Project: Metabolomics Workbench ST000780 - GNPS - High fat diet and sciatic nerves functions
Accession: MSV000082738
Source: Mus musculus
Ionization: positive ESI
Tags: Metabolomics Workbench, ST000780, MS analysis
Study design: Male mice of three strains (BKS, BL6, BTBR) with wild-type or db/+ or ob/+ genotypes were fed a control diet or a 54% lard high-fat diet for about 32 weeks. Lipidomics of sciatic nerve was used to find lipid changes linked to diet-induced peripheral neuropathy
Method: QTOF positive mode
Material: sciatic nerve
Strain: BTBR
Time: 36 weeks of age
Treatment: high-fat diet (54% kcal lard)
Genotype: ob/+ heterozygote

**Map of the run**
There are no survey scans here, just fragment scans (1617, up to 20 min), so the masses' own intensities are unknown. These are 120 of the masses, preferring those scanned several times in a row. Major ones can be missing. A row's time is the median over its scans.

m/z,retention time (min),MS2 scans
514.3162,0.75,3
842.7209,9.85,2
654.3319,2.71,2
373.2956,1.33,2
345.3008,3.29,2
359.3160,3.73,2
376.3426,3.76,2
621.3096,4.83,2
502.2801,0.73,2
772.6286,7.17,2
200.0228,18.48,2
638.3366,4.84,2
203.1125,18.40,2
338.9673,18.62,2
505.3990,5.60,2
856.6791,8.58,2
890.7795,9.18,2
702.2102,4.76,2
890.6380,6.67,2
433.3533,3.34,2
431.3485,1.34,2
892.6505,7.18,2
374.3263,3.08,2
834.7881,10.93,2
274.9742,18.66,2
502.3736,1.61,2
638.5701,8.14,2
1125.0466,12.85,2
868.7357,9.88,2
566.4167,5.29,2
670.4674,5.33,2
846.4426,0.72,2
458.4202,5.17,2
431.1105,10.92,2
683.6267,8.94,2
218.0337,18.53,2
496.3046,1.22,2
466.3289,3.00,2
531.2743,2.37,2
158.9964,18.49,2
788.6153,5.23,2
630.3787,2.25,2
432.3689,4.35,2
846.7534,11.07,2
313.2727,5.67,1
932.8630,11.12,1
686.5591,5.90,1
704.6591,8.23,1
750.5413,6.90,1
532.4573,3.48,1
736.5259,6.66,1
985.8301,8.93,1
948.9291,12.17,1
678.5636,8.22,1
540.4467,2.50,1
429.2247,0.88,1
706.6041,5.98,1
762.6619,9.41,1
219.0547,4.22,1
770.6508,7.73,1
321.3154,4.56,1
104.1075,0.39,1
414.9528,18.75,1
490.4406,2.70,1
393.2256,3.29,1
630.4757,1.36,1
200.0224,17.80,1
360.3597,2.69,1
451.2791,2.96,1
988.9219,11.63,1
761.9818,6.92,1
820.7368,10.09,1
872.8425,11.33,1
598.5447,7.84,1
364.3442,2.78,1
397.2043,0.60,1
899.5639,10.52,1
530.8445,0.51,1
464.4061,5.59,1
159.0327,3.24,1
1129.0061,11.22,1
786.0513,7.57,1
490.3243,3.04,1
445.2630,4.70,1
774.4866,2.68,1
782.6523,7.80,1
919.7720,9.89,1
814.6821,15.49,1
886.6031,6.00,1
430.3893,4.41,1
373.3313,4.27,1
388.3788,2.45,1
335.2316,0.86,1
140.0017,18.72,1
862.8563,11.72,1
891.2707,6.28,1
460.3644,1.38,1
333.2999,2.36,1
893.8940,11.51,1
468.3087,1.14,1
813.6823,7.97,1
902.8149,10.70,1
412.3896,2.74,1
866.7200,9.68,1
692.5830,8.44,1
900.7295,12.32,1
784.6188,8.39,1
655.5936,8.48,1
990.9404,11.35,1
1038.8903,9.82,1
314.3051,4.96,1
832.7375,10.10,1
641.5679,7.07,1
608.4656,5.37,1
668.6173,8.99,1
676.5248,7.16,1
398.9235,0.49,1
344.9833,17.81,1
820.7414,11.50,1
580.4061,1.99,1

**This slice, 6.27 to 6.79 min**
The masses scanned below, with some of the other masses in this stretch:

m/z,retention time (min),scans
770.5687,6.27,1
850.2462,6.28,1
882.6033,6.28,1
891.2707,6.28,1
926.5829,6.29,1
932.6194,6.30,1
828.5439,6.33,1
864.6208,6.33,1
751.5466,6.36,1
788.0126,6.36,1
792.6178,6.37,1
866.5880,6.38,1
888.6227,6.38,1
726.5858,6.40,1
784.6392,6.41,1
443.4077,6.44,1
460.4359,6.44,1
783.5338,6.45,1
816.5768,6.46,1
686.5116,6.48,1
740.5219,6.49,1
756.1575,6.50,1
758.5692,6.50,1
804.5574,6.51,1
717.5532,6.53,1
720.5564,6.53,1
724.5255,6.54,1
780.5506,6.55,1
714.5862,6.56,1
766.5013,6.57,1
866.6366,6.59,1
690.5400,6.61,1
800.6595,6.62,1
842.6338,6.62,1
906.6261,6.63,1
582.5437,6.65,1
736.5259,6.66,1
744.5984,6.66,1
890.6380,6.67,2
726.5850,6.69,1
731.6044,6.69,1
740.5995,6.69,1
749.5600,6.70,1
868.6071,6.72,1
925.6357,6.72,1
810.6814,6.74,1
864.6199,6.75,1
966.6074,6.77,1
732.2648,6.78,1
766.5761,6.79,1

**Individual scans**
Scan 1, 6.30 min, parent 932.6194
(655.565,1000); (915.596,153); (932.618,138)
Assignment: C49H91NO13P+; most likely C49H87O13P as [M+NH4]+. No structure assigned. Class: Glycerophospholipids.
Peaks: 655.565 C43H75O4+; 915.596 C49H88O13P+ (NH3 lost); 932.618 precursor

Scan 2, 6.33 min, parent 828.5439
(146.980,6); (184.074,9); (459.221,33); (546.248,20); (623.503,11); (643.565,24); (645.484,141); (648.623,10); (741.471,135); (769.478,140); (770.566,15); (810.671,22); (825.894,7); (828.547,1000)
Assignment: C46H80NNaO8P+; most likely C46H80NO8P as [M+Na]+. No structure assigned. Class: Glycerophospholipids.
Peaks: 741.471 C41H69NNaO7P+•; 769.478 C43H71NaO8P+ (C3H9N lost); 828.547 precursor

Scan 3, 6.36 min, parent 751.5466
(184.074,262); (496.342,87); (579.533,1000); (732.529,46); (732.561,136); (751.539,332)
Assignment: C40H80O10P+; most likely C40H79O10P as [M+H]+. No structure assigned. Class: Glycerophospholipids.
Peaks: 579.533 C37H71O4+ (C3H9O6P lost)

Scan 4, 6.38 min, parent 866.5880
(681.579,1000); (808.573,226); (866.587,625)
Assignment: The ion is C48H85NO10P+.

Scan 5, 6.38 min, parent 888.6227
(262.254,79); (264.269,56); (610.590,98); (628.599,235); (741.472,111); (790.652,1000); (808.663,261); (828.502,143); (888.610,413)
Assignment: A weak lead: SHexCer 42:3;O2, C48H89NO11S, [M+H]+.
Peaks: 262.254 C18H32N+; 264.269 C18H34N+; 790.652 C48H88NO7+ (H2O4S lost); 808.663 C48H90NO8+ (SO3 lost)

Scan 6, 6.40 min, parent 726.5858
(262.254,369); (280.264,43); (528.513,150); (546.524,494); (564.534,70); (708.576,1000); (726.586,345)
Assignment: A weak lead: HexCer 36:2;O2, C42H79NO8, [M+H]+.
Peaks: 262.254 C18H32N+; 280.264 C18H34NO+; 528.513 C36H66NO+ (C6H14O7 lost); 546.524 C36H68NO2+ (C6H12O6 lost); 564.534 C36H70NO3+ (C6H10O5 lost); 708.576 C42H78NO7+ (H2O lost); 726.586 precursor

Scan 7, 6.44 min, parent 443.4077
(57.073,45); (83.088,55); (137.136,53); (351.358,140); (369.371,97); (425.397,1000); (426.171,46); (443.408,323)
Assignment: Ion formula probably C27H55O4+. Another ion of the same compound would help confirm this.

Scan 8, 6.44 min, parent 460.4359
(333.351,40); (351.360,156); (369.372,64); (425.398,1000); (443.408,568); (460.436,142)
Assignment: C27H58NO4+; most likely C27H54O4 as [M+NH4]+. No structure assigned. Class: Glycerolipids.
Peaks: 333.351 C24H45+; 369.372 C24H49O2+ (C3H9NO2 lost); 425.398 C27H53O3+ (H2O + NH3 lost); 443.408 C27H55O4+ (NH3 lost); 460.436 precursor

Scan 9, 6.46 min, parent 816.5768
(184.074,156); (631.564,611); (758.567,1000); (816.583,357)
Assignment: Likely the lipid PS 38:2 (C44H82NO10P, [M+H]+). A better scan would help confirm this.
Peaks: 184.074 C5H15NO4P+; 631.564 C41H75O4+ (C3H8NO6P lost); 758.567 C42H81NO8P+ (C2H2O2 lost); 816.583 precursor

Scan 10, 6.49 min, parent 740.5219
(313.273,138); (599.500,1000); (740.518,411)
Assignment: [M+H]+ of PE 36:4, C41H74NO8P (rule-based lipid annotation). Only the total of carbons and double bonds is known.
Peaks: 313.273 C19H37O3+; 740.518 precursor

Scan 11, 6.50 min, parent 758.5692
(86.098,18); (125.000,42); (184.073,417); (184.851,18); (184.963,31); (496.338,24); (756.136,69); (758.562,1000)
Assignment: PC 34:2, C42H80NO8P, [M+H]+; phosphatidylcholine by its class-specific fragments.
Peaks: 125.000 C2H6O4P+; 184.073 C5H15NO4P+; 496.338 C24H51NO7P+

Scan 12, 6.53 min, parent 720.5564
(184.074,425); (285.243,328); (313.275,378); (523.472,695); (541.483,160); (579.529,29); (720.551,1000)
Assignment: Level 3: MGDG 14:0_16:0 | C39H74O10 | [M+NH4]+.
Peaks: 285.243 C17H33O3+; 313.275 C19H37O3+; 523.472 C33H63O4+ (C6H15NO6 lost); 541.483 C33H65O5+ (C6H13NO5 lost)

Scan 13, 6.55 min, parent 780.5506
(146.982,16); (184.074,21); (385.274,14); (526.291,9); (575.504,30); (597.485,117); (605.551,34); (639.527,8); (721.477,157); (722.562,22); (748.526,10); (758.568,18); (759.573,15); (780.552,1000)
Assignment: Elutes with scan 11, and together they fit one molecule, C42H80NO8P, as [M+H]+ there and [M+Na]+ here. The ion is then C42H80NNaO8P+.
Peaks: 146.982 C2H5NaO4P+; 526.291 C25H46NNaO7P+; 721.477 C39H71NaO8P+ (C3H9N lost); 748.526 C41H76NNaO7P+ (CH4O lost); 780.552 precursor

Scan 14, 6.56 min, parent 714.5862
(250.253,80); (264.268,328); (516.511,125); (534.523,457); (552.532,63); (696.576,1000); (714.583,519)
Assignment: [M+H]+ of HexCer 18:1;O2/17:0, C41H79NO8 (rule-based lipid annotation).
Peaks: 250.253 C17H32N+; 264.268 C18H34N+; 534.523 C35H68NO2+ (C6H12O6 lost); 552.532 C35H70NO3+ (C6H10O5 lost); 696.576 C41H78NO7+ (H2O lost); 714.583 precursor

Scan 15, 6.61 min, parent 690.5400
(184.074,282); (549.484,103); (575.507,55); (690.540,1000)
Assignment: ether phosphatidylcholine; PC O-30:1; C38H76NO7P; [M+H]+.
Peaks: 184.074 C5H15NO4P+; 575.507 C37H67O4+; 690.540 precursor

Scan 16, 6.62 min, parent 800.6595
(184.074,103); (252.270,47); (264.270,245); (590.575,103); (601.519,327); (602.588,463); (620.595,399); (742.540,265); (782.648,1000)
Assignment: C46H90NO9+; most likely C46H89NO9 as [M+H]+. No structure assigned. Class: Fatty Acyls.
Peaks: 252.270 C17H34N+; 264.270 C18H34N+; 602.588 C40H76NO2+ (C6H14O7 lost); 620.595 C40H78NO3+ (C6H12O6 lost); 782.648 C46H88NO8+ (H2O lost)

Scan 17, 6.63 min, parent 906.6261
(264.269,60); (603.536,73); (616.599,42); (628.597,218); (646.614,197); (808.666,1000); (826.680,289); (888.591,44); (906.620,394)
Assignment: C48H92NO12S+; most likely C48H91NO12S as [M+H]+. No structure assigned. Class: Sphingolipids.
Peaks: 264.269 C18H34N+; 646.614 C42H80NO3+; 808.666 C48H90NO8+ (H2O4S lost); 826.680 C48H92NO9+ (SO3 lost)

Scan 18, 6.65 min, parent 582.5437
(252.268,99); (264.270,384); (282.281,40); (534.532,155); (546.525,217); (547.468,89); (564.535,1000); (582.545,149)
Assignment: [M+H]+ of Cer 36:1;O3, C36H71NO4.
Peaks: 252.268 C17H34N+; 264.270 C18H34N+; 282.281 C18H36NO+; 546.525 C36H68NO2+ (2 H2O lost); 564.535 C36H70NO3+ (H2O lost); 582.545 precursor

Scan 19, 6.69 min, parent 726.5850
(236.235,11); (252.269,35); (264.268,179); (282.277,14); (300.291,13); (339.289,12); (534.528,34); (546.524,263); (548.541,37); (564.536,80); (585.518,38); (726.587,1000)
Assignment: [M+H]+ of HexCer 18:1;O2/18:1, C42H79NO8 (rule-based lipid annotation).
Peaks: 252.269 C17H34N+; 264.268 C18H34N+; 300.291 C18H38NO2+; 339.289 C21H39O3+; 534.528 C35H68NO2+ (C7H12O6 lost); 546.524 C36H68NO2+ (C6H12O6 lost); 548.541 C36H70NO2+ (C6H10O6 lost); 564.536 C36H70NO3+ (C6H10O5 lost); 726.587 precursor

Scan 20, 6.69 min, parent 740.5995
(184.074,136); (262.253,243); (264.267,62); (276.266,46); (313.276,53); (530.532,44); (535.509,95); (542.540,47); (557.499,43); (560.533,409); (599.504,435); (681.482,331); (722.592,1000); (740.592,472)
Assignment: C43H82NO8+; most likely C43H81NO8 as [M+H]+. No structure assigned. Class: Sphingolipids.
Peaks: 262.253 C18H32N+; 313.276 C19H37O3+; 530.532 C36H68NO+; 535.509 C35H67O3+; 560.533 C41H68+•; 722.592 C43H80NO7+ (H2O lost)

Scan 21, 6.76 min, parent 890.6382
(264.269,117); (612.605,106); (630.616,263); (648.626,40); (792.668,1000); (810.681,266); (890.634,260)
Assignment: A weak lead: SHexCer 42:2;O2, C48H91NO11S, [M+H]+.
Peaks: 264.269 C18H34N+; 630.616 C42H80NO2+; 792.668 C48H90NO7+ (H2O4S lost); 810.681 C48H92NO8+ (SO3 lost); 890.634 precursor

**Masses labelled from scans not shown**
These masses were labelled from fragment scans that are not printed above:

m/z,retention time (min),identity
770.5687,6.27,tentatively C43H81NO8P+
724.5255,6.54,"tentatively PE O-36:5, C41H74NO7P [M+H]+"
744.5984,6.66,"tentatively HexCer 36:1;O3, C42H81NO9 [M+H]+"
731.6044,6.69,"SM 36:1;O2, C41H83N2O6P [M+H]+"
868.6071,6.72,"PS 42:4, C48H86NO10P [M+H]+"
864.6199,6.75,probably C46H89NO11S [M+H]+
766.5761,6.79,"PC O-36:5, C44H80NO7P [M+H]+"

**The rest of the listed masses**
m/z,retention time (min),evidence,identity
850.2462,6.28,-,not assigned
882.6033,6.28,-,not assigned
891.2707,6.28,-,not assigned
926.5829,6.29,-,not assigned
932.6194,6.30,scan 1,probably C49H87O13P [M+NH4]+
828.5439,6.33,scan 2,probably C46H80NO8P [M+Na]+
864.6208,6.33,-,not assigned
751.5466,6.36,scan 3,probably C40H79O10P [M+H]+
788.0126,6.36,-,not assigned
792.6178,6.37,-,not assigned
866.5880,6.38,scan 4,probably C48H85NO10P+
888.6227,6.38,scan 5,"tentatively SHexCer 42:3;O2, C48H89NO11S [M+H]+"
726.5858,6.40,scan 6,"tentatively HexCer 36:2;O2, C42H79NO8 [M+H]+"
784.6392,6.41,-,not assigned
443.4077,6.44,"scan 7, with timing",probably [M+H]+ of the molecule that gives 460.4359 (C27H54O4)
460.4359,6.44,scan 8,probably C27H54O4 [M+NH4]+
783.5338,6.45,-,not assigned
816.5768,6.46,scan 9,"likely PS 38:2, C44H82NO10P [M+H]+"
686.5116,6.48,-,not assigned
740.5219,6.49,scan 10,"PE 36:4, C41H74NO8P [M+H]+"
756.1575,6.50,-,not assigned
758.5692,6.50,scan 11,"PC 34:2, C42H80NO8P [M+H]+"
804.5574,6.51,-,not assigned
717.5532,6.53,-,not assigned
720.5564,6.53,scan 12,"MGDG 14:0_16:0, C39H74O10 [M+NH4]+"
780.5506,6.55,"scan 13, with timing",probably [M+Na]+ of the molecule that gives 758.5692 (PC 34:2)
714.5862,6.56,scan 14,"HexCer 18:1;O2/17:0, C41H79NO8 [M+H]+"
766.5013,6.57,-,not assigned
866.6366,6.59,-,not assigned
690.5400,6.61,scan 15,"PC O-30:1, C38H76NO7P [M+H]+"
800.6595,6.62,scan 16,probably C46H89NO9 [M+H]+
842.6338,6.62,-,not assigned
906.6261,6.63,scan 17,probably C48H91NO12S [M+H]+
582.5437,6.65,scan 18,"Cer 36:1;O3, C36H71NO4 [M+H]+"
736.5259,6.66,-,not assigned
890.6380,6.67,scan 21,"tentatively SHexCer 42:2;O2, C48H91NO11S [M+H]+"
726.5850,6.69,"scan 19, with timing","HexCer 18:1;O2/18:1, C42H79NO8 [M+H]+, though it may just be [M+H-H2O]+ of the molecule that gives 744.5984 (tentatively HexCer 36:1;O3)"
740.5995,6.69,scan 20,probably C43H81NO8 [M+H]+
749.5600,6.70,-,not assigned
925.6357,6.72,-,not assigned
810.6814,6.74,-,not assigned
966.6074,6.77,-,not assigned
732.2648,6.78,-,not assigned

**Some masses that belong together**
- At 6.44 min, 2 masses probably come from one molecule, C27H54O4: 460.4359 [M+NH4]+ and 443.4077 [M+H]+.
- At 6.50 min, 2 masses probably come from one molecule, PC 34:2 (C42H80NO8P): 758.5692 [M+H]+ and 780.5506 [M+Na]+.